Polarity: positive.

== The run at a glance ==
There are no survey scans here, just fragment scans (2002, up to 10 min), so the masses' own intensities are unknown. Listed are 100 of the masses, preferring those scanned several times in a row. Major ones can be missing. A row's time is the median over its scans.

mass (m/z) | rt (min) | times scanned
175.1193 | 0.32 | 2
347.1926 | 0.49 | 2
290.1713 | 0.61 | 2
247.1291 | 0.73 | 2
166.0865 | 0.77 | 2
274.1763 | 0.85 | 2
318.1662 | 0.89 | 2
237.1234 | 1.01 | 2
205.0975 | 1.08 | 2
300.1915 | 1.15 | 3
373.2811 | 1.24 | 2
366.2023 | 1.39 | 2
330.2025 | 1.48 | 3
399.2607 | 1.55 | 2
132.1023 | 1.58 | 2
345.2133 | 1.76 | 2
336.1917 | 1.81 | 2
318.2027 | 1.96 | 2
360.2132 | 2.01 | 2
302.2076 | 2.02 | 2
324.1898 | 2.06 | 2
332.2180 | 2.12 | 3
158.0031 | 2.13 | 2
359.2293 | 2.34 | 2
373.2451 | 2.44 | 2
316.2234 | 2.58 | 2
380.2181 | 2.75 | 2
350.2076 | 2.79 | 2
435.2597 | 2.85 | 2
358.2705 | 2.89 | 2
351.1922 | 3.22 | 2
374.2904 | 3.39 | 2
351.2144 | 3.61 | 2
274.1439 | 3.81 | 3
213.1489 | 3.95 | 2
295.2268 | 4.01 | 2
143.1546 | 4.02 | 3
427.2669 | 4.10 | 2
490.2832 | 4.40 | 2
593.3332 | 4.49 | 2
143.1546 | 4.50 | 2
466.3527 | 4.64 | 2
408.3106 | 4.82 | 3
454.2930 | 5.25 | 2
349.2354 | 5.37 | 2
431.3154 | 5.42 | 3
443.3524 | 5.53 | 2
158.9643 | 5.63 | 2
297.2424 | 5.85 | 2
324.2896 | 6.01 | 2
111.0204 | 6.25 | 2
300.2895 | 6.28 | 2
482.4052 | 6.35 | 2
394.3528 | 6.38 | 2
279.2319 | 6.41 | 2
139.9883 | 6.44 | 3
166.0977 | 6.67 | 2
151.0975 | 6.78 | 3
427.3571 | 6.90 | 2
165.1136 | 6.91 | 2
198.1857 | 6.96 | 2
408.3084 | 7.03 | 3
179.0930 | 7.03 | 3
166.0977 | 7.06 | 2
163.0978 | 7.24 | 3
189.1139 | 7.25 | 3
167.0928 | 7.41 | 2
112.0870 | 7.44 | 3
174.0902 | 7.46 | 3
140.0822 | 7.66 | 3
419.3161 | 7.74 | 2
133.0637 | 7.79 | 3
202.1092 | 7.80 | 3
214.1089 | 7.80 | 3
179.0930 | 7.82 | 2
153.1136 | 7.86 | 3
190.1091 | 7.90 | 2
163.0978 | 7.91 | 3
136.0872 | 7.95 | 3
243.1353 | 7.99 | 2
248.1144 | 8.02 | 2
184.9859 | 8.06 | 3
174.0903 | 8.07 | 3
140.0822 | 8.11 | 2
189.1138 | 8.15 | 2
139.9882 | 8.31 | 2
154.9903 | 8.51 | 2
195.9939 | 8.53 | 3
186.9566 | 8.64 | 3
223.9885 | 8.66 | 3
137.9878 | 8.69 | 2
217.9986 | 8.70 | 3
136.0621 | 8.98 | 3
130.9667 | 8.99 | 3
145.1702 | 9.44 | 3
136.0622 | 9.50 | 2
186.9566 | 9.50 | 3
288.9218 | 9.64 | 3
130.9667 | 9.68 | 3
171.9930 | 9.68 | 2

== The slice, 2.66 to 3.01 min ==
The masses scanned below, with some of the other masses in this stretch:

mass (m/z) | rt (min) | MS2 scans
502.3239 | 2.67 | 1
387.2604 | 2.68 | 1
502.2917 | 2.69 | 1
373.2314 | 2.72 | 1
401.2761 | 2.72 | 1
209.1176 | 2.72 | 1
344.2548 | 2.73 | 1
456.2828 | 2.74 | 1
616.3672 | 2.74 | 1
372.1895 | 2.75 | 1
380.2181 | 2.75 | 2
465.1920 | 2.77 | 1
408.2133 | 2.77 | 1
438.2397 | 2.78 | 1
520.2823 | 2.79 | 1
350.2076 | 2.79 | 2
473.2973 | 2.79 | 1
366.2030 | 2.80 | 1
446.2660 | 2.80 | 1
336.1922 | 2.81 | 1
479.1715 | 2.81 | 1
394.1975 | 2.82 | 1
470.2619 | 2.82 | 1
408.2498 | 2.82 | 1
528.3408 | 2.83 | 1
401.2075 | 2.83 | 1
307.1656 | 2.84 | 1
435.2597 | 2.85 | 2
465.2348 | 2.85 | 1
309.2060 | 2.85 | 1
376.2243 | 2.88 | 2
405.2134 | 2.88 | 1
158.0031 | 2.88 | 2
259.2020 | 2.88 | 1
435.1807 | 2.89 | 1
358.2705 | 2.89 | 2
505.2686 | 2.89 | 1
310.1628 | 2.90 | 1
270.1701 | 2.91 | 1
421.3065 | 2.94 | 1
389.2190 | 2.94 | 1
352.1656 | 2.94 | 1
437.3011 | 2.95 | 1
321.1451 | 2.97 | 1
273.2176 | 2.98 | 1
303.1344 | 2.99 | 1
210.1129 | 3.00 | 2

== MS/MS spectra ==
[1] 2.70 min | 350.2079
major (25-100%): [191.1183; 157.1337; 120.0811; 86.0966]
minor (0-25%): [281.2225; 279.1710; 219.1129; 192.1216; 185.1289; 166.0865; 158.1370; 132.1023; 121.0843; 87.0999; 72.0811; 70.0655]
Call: Ion C18H28N3O4+, likely [M+H]+ of C18H27N3O4; structure open.
Possible structures for C18H27N3O4 [M+H]+ (probability): Ala-Phe-Leu, CC(C)CC(NC(=O)C(Cc1ccccc1)NC(=O)C(C)N)C(=O)O (0.16); Ala-Phe-Ile, CCC(C)C(NC(=O)C(Cc1ccccc1)NC(=O)C(C)N)C(=O)O (0.12); not listed (0.72)
Annotated peaks: 279.1710 C15H23N2O3+; 219.1129 C12H15N2O2+; 191.1183 C11H15N2O+; 185.1289 C9H17N2O2+; 166.0865 C9H12NO2+; 157.1337 C8H17N2O+; 132.1023 C6H14NO2+; 120.0811 C8H10N+; 86.0966 C5H12N+; 72.0811 C4H10N+; 70.0655 C4H8N+

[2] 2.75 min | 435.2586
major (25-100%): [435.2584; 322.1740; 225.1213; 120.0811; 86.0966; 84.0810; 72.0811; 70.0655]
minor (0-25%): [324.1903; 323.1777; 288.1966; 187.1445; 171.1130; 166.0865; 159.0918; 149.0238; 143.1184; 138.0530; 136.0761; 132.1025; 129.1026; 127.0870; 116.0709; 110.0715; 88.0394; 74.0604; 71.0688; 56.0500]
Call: Ion C20H36N4NaO5+, likely [M+Na]+ of C20H36N4O5; structure open. Likely class: Polypeptides. This ion alone may not settle the call.
Annotated peaks: 435.2584 C20H36N4NaO5+ precursor; 324.1903 C14H27N3NaO4+; 322.1740 C14H25N3NaO4+; 288.1966 C18H26NO2+; 225.1213 C9H18N2NaO3+; 187.1445 C9H19N2O2+; 171.1130 C8H15N2O2+; 166.0865 C9H12NO2+; 159.0918 C10H11N2+; 149.0238 C8H5O3+; 143.1184 C7H15N2O+; 138.0530 C5H9NNaO2+; 136.0761 C8H10NO+; 132.1025 C6H14NO2+; 129.1026 C6H13N2O+; 127.0870 C6H11N2O+; 120.0811 C8H10N+; 116.0709 C5H10NO2+; 110.0715 C5H8N3+; 88.0394 C3H6NO2+; 86.0966 C5H12N+; 84.0810 C5H10N+; 74.0604 C3H8NO+; 72.0811 C4H10N+; 70.0655 C4H8N+; 56.0500 C3H6N+

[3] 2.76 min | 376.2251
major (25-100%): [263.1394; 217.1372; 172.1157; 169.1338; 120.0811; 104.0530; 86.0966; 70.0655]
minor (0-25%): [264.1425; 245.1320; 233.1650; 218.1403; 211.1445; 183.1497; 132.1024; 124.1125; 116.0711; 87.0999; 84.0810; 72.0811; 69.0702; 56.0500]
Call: Ion C20H30N3O4+, likely [M+H]+ of C20H29N3O4; structure open.
Annotated peaks: 263.1394 C14H19N2O3+; 245.1320 C19H17+; 233.1650 C14H21N2O+; 211.1445 C11H19N2O2+; 183.1497 C10H19N2O+; 169.1338 C9H17N2O+; 132.1024 C6H14NO2+; 124.1125 C8H14N+; 120.0811 C8H10N+; 116.0711 C5H10NO2+; 86.0966 C5H12N+; 84.0810 C5H10N+; 72.0811 C4H10N+; 70.0655 C4H8N+; 69.0702 C5H9+; 56.0500 C3H6N+

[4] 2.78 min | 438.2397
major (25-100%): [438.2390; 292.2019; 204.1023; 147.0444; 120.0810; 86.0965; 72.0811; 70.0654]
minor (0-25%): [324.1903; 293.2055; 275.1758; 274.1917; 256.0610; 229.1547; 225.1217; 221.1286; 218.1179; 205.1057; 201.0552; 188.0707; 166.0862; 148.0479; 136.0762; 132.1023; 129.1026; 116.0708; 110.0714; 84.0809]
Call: Tentatively Dicoumaroyl Spermidine, O=C(C=Cc1ccc(O)cc1)NCCCCNCCCNC(=O)C=Cc1ccc(O)cc1 (C25H31N3O4, [M+H]+).
Possible structures for C25H31N3O4 [M+H]+ (probability): Dicoumaroyl Spermidine, O=C(C=Cc1ccc(O)cc1)NCCCCNCCCNC(=O)C=Cc1ccc(O)cc1 (0.65); O=C1CC(c2ccc(O)cc2)NCCCN(C(=O)C=Cc2ccc(O)cc2)CCCCN1 (0.05); NCCCNCCCCN(C(=O)C=Cc1ccc(O)cc1)C(=O)C=Cc1ccc(O)cc1 (0.03); not listed (0.27)
Annotated peaks: 438.2390 C25H32N3O4+ precursor; 292.2019 C16H26N3O2+; 275.1758 C16H23N2O2+; 274.1917 C16H24N3O+; 256.0610 C14H10NO4+; 229.1547 C11H21N2O3+; 221.1286 C12H17N2O2+; 218.1179 C13H16NO2+; 204.1023 C12H14NO2+; 201.0552 C12H9O3+; 188.0707 C11H10NO2+; 166.0862 C9H12NO2+; 147.0444 C9H7O2+; 136.0762 C8H10NO+; 132.1023 C6H14NO2+; 129.1026 C6H13N2O+; 120.0810 C8H10N+; 116.0708 C5H10NO2+; 110.0714 C5H8N3+; 86.0965 C5H12N+; 84.0809 C5H10N+; 72.0811 C4H10N+; 70.0654 C4H8N+

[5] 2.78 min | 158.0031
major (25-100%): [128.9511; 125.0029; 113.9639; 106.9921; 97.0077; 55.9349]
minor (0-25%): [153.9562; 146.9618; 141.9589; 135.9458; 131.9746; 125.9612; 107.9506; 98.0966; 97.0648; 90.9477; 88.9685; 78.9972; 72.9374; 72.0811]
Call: Likely inorganic or metal-containing ion. This scan alone may not settle the call.

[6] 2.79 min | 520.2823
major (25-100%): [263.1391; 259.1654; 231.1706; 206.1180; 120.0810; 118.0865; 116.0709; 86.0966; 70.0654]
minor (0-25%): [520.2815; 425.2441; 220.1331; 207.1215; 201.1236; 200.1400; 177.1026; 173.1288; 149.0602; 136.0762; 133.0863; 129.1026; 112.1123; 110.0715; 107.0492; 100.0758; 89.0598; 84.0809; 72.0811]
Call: Fragments with one fitting formula: 173.1288 C8H17N2O2+, 136.0762 C8H10NO+, 133.0863 C6H13O3+, 129.1026 C6H13N2O+, 120.0810 C8H10N+, 118.0865 C5H12NO2+, 116.0709 C5H10NO2+, 112.1123 C7H14N+, 110.0715 C5H8N3+, 107.0492 C7H7O+, 100.0758 C5H10NO+, 89.0598 C4H9O2+, 86.0966 C5H12N+, 84.0809 C5H10N+, 72.0811 C4H10N+, 70.0654 C4H8N+.

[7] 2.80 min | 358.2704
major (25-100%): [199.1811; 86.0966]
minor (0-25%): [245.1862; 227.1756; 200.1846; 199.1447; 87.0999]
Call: Ion C18H36N3O4+, likely [M+H]+ of C18H35N3O4; structure open.
Possible structures for C18H35N3O4 [M+H]+ (probability): Leu-leu-leu, CC(C)CC(N)C(=O)NC(CC(C)C)C(=O)NC(CC(C)C)C(=O)O (0.15); Ile-Ile-Ile, CCC(C)C(N)C(=O)NC(C(=O)NC(C(=O)O)C(C)CC)C(C)CC (0.04); not listed (0.81)
Annotated peaks: 245.1862 C12H25N2O3+; 227.1756 C12H23N2O2+; 199.1811 C11H23N2O+; 199.1447 C10H19N2O2+; 86.0966 C5H12N+

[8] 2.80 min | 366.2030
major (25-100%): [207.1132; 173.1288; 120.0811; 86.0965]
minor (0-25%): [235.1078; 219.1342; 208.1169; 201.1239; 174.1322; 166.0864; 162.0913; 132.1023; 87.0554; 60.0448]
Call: [M+H]+ of C18H27N3O5; a weak lead is Ser-Leu-Phe, CC(C)CC(NC(=O)C(N)CO)C(=O)NC(Cc1ccccc1)C(=O)O or something close to it. Likely class: Polypeptides.
Possible structures for C18H27N3O5 [M+H]+ (probability): Ser-Leu-Phe, CC(C)CC(NC(=O)C(N)CO)C(=O)NC(Cc1ccccc1)C(=O)O (0.26); Ser-Ile-Phe, CCC(C)C(NC(=O)C(N)CO)C(=O)NC(Cc1ccccc1)C(=O)O (0.07); not listed (0.67)
Annotated peaks: 235.1078 C12H15N2O3+; 219.1342 C9H19N2O4+; 207.1132 C11H15N2O2+; 201.1239 C9H17N2O3+; 173.1288 C8H17N2O2+; 166.0864 C9H12NO2+; 162.0913 C10H12NO+; 132.1023 C6H14NO2+; 120.0811 C8H10N+; 87.0554 C3H7N2O+; 86.0965 C5H12N+; 60.0448 C2H6NO+

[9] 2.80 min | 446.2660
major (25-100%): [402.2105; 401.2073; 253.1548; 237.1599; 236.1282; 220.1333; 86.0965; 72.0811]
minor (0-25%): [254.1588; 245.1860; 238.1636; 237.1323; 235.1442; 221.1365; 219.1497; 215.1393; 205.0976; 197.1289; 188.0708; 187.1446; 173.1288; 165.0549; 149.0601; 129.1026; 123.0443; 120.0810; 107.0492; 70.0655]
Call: Ion formula probably C24H36N3O5+. This scan alone may not settle the call.
Annotated peaks: 401.2073 C22H29N2O5+; 253.1548 C13H21N2O3+; 245.1860 C12H25N2O3+; 237.1599 C13H21N2O2+; 236.1282 C13H18NO3+; 235.1442 C13H19N2O2+; 220.1333 C13H18NO2+; 219.1497 C13H19N2O+; 215.1393 C10H19N2O3+; 205.0976 C11H13N2O2+; 197.1289 C10H17N2O2+; 188.0708 C11H10NO2+; 187.1446 C9H19N2O2+; 173.1288 C8H17N2O2+; 165.0549 C9H9O3+; 149.0601 C9H9O2+; 129.1026 C6H13N2O+; 123.0443 C7H7O2+; 120.0810 C8H10N+; 107.0492 C7H7O+; 86.0965 C5H12N+; 72.0811 C4H10N+; 70.0655 C4H8N+

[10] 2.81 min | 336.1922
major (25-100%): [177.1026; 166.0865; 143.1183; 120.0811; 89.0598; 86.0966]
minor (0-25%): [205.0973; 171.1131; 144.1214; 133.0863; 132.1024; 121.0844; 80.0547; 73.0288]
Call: [M+H]+ of C17H25N3O4; a weak lead is Gly-Leu-Phe, CC(C)CC(NC(=O)CN)C(=O)NC(Cc1ccccc1)C(=O)O or something close to it.
Possible structures for C17H25N3O4 [M+H]+ (probability): Gly-Leu-Phe, CC(C)CC(NC(=O)CN)C(=O)NC(Cc1ccccc1)C(=O)O (0.29); Gly-Phe-Leu, CC(C)CC(NC(=O)C(Cc1ccccc1)NC(=O)CN)C(=O)O (0.05); Gly-Phe-Ile, CCC(C)C(NC(=O)C(Cc1ccccc1)NC(=O)CN)C(=O)O (0.05); Gly-Ile-Phe, CCC(C)C(NC(=O)CN)C(=O)NC(Cc1ccccc1)C(=O)O (0.05); not listed (0.56)
Annotated peaks: 205.0973 C11H13N2O2+; 177.1026 C10H13N2O+; 171.1131 C8H15N2O2+; 166.0865 C9H12NO2+; 143.1183 C7H15N2O+; 132.1024 C6H14NO2+; 120.0811 C8H10N+; 86.0966 C5H12N+; 73.0288 C3H5O2+

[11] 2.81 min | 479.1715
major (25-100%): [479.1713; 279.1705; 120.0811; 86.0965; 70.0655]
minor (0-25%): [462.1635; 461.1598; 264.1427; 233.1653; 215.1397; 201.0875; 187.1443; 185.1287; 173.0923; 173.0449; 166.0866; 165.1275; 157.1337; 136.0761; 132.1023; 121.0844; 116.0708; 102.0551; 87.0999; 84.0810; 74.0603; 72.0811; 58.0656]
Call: Fragments with one fitting formula: 173.0923 C7H13N2O3+, 173.0449 C7H9O5+, 166.0866 C9H12NO2+, 165.1275 C11H17O+, 157.1337 C8H17N2O+, 136.0761 C8H10NO+, 132.1023 C6H14NO2+, 120.0811 C8H10N+, 116.0708 C5H10NO2+, 102.0551 C4H8NO2+, 86.0965 C5H12N+, 84.0810 C5H10N+, 74.0603 C3H8NO+, 72.0811 C4H10N+, 70.0655 C4H8N+, 58.0656 C3H8N+. Ranked ion formulas (unconfirmed): C20H27N6O6S+ 0.16.

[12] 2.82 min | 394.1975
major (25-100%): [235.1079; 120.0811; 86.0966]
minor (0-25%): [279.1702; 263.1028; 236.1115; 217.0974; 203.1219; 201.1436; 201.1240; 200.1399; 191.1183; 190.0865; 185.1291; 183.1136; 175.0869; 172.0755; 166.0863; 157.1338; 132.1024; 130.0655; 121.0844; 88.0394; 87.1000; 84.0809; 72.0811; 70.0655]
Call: Ion C19H28N3O6+, likely [M+H]+ of C19H27N3O6; structure open. Likely class: Polypeptides.
Possible structures for C19H27N3O6 [M+H]+ (probability): Asp-Phe-Ile, CCC(C)C(NC(=O)C(Cc1ccccc1)NC(=O)C(N)CC(=O)O)C(=O)O (0.17); Asp-Ile-Phe, CCC(C)C(NC(=O)C(N)CC(=O)O)C(=O)NC(Cc1ccccc1)C(=O)O (0.04); not listed (0.79)
Annotated peaks: 279.1702 C15H23N2O3+; 263.1028 C13H15N2O4+; 235.1079 C12H15N2O3+; 217.0974 C12H13N2O2+; 201.1240 C9H17N2O3+; 200.1399 C9H18N3O2+; 191.1183 C11H15N2O+; 190.0865 C11H12NO2+; 185.1291 C9H17N2O2+; 183.1136 C9H15N2O2+; 175.0869 C10H11N2O+; 172.0755 C11H10NO+; 166.0863 C9H12NO2+; 157.1338 C8H17N2O+; 132.1024 C6H14NO2+; 130.0655 C9H8N+; 120.0811 C8H10N+; 88.0394 C3H6NO2+; 86.0966 C5H12N+; 84.0809 C5H10N+; 72.0811 C4H10N+; 70.0655 C4H8N+

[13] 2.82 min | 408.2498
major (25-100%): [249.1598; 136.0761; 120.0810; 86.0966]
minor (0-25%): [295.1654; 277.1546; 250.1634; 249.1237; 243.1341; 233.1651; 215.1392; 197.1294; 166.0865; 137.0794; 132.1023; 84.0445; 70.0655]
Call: [M+H]+ of C21H33N3O5; a weak lead is Tyr-Leu-Ile, CCC(C)C(NC(=O)C(CC(C)C)NC(=O)C(N)Cc1ccc(O)cc1)C(=O)O or something close to it.
Annotated peaks: 295.1654 C15H23N2O4+; 277.1546 C15H21N2O3+; 249.1598 C14H21N2O2+; 249.1237 C13H17N2O3+; 243.1341 C11H19N2O4+; 233.1651 C14H21N2O+; 215.1392 C10H19N2O3+; 197.1294 C10H17N2O2+; 166.0865 C9H12NO2+; 136.0761 C8H10NO+; 132.1023 C6H14NO2+; 120.0810 C8H10N+; 86.0966 C5H12N+; 84.0445 C4H6NO+; 70.0655 C4H8N+

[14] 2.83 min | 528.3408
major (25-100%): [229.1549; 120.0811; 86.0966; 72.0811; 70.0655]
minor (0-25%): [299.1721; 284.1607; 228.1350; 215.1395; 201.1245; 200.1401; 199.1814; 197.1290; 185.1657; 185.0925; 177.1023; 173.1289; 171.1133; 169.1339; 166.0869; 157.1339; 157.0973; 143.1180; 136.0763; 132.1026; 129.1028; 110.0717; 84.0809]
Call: Ion C25H46N5O7+, likely [M+H]+ of C25H45N5O7; structure open.
Annotated peaks: 299.1721 C13H23N4O4+; 284.1607 C13H22N3O4+; 229.1549 C11H21N2O3+; 228.1350 C10H18N3O3+; 215.1395 C10H19N2O3+; 201.1245 C9H17N2O3+; 200.1401 C9H18N3O2+; 199.1814 C11H23N2O+; 197.1290 C10H17N2O2+; 185.1657 C10H21N2O+; 185.0925 C8H13N2O3+; 177.1023 C10H13N2O+; 173.1289 C8H17N2O2+; 171.1133 C8H15N2O2+; 169.1339 C9H17N2O+; 166.0869 C9H12NO2+; 157.1339 C8H17N2O+; 157.0973 C7H13N2O2+; 143.1180 C7H15N2O+; 136.0763 C8H10NO+; 132.1026 C6H14NO2+; 129.1028 C6H13N2O+; 120.0811 C8H10N+; 110.0717 C5H8N3+; 86.0966 C5H12N+; 84.0809 C5H10N+; 72.0811 C4H10N+; 70.0655 C4H8N+

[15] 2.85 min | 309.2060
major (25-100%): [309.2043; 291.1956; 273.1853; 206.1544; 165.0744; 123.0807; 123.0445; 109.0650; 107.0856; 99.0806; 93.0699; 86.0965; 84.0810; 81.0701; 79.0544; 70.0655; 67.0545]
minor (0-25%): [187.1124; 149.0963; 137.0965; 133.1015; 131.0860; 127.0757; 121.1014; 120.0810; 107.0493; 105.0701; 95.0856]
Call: Losses from the precursor: H2O to 291.1956, 2 H2O to 273.1853. Fragments with one fitting formula: 149.0963 C10H13O+, 137.0965 C9H13O+, 133.1015 C10H13+, 131.0860 C10H11+, 127.0757 C7H11O2+, 123.0807 C8H11O+, 123.0445 C7H7O2+, 121.1014 C9H13+, 120.0810 C8H10N+, 109.0650 C7H9O+, 107.0856 C8H11+, 107.0493 C7H7O+, 105.0701 C8H9+, 99.0806 C6H11O+, 95.0856 C7H11+, 93.0699 C7H9+, 86.0965 C5H12N+, 84.0810 C5H10N+, 81.0701 C6H9+, 79.0544 C6H7+, 70.0655 C4H8N+, 67.0545 C5H7+.

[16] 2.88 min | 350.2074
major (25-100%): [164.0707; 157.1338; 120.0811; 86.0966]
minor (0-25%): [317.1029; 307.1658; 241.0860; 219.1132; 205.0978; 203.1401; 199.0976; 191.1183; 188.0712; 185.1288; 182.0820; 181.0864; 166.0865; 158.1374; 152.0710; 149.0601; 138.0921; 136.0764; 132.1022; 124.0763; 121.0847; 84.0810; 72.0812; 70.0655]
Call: [M+H]+ of C18H27N3O4; a weak lead is Ala-Leu-Phe, CC(C)CC(NC(=O)C(C)N)C(=O)NC(Cc1ccccc1)C(=O)O or something close to it. Likely class: Polypeptides.
Possible structures for C18H27N3O4 [M+H]+ (probability): Ala-Leu-Phe, CC(C)CC(NC(=O)C(C)N)C(=O)NC(Cc1ccccc1)C(=O)O (0.40); Ala-Ile-Phe, CCC(C)C(NC(=O)C(C)N)C(=O)NC(Cc1ccccc1)C(=O)O (0.04); Ala-Phe-Leu, CC(C)CC(NC(=O)C(Cc1ccccc1)NC(=O)C(C)N)C(=O)O (0.03); not listed (0.53)
Annotated peaks: 307.1658 C16H23N2O4+; 219.1132 C12H15N2O2+; 205.0978 C11H13N2O2+; 203.1401 C9H19N2O3+; 199.0976 C10H15O4+; 191.1183 C11H15N2O+; 188.0712 C11H10NO2+; 185.1288 C9H17N2O2+; 182.0820 C9H12NO3+; 181.0864 C10H13O3+; 166.0865 C9H12NO2+; 164.0707 C9H10NO2+; 157.1338 C8H17N2O+; 152.0710 C8H10NO2+; 149.0601 C9H9O2+; 138.0921 C8H12NO+; 136.0764 C8H10NO+; 132.1022 C6H14NO2+; 124.0763 C7H10NO+; 120.0811 C8H10N+; 86.0966 C5H12N+; 84.0810 C5H10N+; 72.0812 C4H10N+; 70.0655 C4H8N+

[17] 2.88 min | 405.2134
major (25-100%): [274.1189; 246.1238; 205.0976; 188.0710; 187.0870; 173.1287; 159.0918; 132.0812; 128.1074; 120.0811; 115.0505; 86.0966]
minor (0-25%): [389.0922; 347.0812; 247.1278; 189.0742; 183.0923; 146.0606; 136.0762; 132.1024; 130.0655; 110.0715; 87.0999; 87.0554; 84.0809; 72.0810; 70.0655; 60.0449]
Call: Ion C20H29N4O5+, likely [M+H]+ of C20H28N4O5; structure open. Likely class: Carboxylic acids and derivatives.
Possible structures for C20H28N4O5 [M+H]+ (probability): CCC(C)C(NC(=O)C(Cc1c[nH]c2ccccc12)NC(=O)C(N)CO)C(=O)O (0.22); CC(C)CC(NC(=O)C(Cc1c[nH]c2ccccc12)NC(=O)C(N)CO)C(=O)O (0.09); not listed (0.69)
Annotated peaks: 274.1189 C14H16N3O3+; 246.1238 C13H16N3O2+; 205.0976 C11H13N2O2+; 188.0710 C11H10NO2+; 187.0870 C11H11N2O+; 183.0923 C12H11N2+; 173.1287 C8H17N2O2+; 159.0918 C10H11N2+; 146.0606 C9H8NO+; 136.0762 C8H10NO+; 132.1024 C6H14NO2+; 132.0812 C9H10N+; 130.0655 C9H8N+; 128.1074 C7H14NO+; 120.0811 C8H10N+; 115.0505 C4H7N2O2+; 110.0715 C5H8N3+; 87.0554 C3H7N2O+; 86.0966 C5H12N+; 84.0809 C5H10N+; 72.0810 C4H10N+; 70.0655 C4H8N+; 60.0449 C2H6NO+

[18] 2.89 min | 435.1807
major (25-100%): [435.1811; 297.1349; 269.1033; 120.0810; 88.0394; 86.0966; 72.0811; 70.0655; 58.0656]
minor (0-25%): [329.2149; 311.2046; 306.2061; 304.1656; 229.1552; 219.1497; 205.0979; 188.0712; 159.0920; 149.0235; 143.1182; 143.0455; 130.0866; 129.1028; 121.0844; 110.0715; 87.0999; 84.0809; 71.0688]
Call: Fragments with one fitting formula: 159.0920 C10H11N2+, 143.1182 C7H15N2O+, 143.0455 C5H7N2O3+, 130.0866 C6H12NO2+, 129.1028 C6H13N2O+, 120.0810 C8H10N+, 110.0715 C5H8N3+, 88.0394 C3H6NO2+, 86.0966 C5H12N+, 84.0809 C5H10N+, 72.0811 C4H10N+, 70.0655 C4H8N+, 58.0656 C3H8N+. Ranked ion formulas (unconfirmed): C19H27N6O4S+ 0.11.

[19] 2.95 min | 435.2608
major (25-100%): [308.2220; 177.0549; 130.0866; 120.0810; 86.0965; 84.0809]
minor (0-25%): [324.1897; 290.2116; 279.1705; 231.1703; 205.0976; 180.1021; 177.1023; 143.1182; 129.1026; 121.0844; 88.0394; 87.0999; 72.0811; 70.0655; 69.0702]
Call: Ion formula probably C22H35N4O5+. This ion alone may not settle the call.
Annotated peaks: 308.2220 C18H30NO3+; 290.2116 C18H28NO2+; 279.1705 C15H23N2O3+; 231.1703 C11H23N2O3+; 205.0976 C11H13N2O2+; 180.1021 C10H14NO2+; 177.1023 C10H13N2O+; 177.0549 C10H9O3+; 143.1182 C7H15N2O+; 130.0866 C6H12NO2+; 129.1026 C6H13N2O+; 120.0810 C8H10N+; 88.0394 C3H6NO2+; 86.0965 C5H12N+; 84.0809 C5H10N+; 72.0811 C4H10N+; 70.0655 C4H8N+; 69.0702 C5H9+

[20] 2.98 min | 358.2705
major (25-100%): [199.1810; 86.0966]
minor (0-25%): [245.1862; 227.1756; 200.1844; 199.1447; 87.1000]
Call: Ion C18H36N3O4+, likely [M+H]+ of C18H35N3O4; structure open.
Possible structures for C18H35N3O4 [M+H]+ (probability): Leu-leu-leu, CC(C)CC(N)C(=O)NC(CC(C)C)C(=O)NC(CC(C)C)C(=O)O (0.15); Ile-Ile-Ile, CCC(C)C(N)C(=O)NC(C(=O)NC(C(=O)O)C(C)CC)C(C)CC (0.04); not listed (0.81)
Annotated peaks: 245.1862 C12H25N2O3+; 227.1756 C12H23N2O2+; 199.1810 C11H23N2O+; 199.1447 C10H19N2O2+; 86.0966 C5H12N+

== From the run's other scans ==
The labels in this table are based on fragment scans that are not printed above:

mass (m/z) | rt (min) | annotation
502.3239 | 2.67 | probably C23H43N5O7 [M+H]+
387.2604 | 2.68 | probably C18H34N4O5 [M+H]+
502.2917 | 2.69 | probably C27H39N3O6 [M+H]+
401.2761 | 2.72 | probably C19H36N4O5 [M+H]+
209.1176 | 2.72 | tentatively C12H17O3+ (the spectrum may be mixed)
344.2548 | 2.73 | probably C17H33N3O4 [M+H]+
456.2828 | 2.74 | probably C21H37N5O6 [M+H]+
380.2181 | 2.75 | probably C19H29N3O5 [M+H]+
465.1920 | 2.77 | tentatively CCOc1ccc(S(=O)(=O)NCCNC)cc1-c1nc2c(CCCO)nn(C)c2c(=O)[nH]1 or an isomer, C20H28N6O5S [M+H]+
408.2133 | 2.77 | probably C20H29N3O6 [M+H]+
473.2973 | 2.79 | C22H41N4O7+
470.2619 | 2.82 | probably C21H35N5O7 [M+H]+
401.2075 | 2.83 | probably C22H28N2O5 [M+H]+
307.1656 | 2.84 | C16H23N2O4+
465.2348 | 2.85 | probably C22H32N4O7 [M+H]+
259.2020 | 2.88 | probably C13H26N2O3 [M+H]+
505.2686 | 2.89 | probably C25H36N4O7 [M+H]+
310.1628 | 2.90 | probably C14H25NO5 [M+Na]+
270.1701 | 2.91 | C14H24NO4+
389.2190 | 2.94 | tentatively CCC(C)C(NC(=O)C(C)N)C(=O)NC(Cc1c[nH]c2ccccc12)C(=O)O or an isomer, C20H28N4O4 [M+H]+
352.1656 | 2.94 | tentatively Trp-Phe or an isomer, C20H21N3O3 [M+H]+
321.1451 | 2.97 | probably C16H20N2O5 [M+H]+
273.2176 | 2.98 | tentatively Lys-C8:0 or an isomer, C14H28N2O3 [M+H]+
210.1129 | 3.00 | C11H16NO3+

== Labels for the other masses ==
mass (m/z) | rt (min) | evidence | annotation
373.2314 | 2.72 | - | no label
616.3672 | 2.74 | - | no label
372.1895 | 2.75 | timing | probably [M+Na]+ of the molecule that gives 350.2076 (tentatively Ala-Leu-Phe or an isomer)
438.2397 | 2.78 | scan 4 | tentatively Dicoumaroyl Spermidine, C25H31N3O4 [M+H]+
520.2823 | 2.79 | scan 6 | no label
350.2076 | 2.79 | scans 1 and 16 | tentatively Ala-Leu-Phe or an isomer, C18H27N3O4 [M+H]+
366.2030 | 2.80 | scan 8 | tentatively Ser-Leu-Phe or an isomer, C18H27N3O5 [M+H]+
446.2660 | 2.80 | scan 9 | tentatively C24H36N3O5+
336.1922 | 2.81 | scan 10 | tentatively Gly-Leu-Phe or an isomer, C17H25N3O4 [M+H]+
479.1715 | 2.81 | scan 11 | no label
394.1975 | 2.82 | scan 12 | probably C19H27N3O6 [M+H]+
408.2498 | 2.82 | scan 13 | tentatively Tyr-Leu-Ile or an isomer, C21H33N3O5 [M+H]+
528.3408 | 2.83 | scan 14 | probably C25H45N5O7 [M+H]+
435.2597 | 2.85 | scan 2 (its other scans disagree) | probably C20H36N4O5 [M+Na]+
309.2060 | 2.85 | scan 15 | no label
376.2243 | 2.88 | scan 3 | probably C20H29N3O4 [M+H]+
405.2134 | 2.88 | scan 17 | probably C20H28N4O5 [M+H]+
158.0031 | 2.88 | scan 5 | probably an inorganic or metal-containing ion
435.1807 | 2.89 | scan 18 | no label
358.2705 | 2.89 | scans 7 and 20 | probably C18H35N3O4 [M+H]+
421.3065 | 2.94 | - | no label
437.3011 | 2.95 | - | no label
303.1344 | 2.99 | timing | probably [M+H-H2O]+ of the molecule that gives 321.1451 (C16H20N2O5)

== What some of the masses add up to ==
- At 2.79 min, 2 masses probably come from one molecule, tentatively Ala-Leu-Phe or an isomer (C18H27N3O4): 350.2076 [M+H]+ and 372.1895 [M+Na]+.
- At 2.97 min, 2 masses probably come from one molecule, C16H20N2O5: 321.1451 [M+H]+ and 303.1344 [M+H-H2O]+.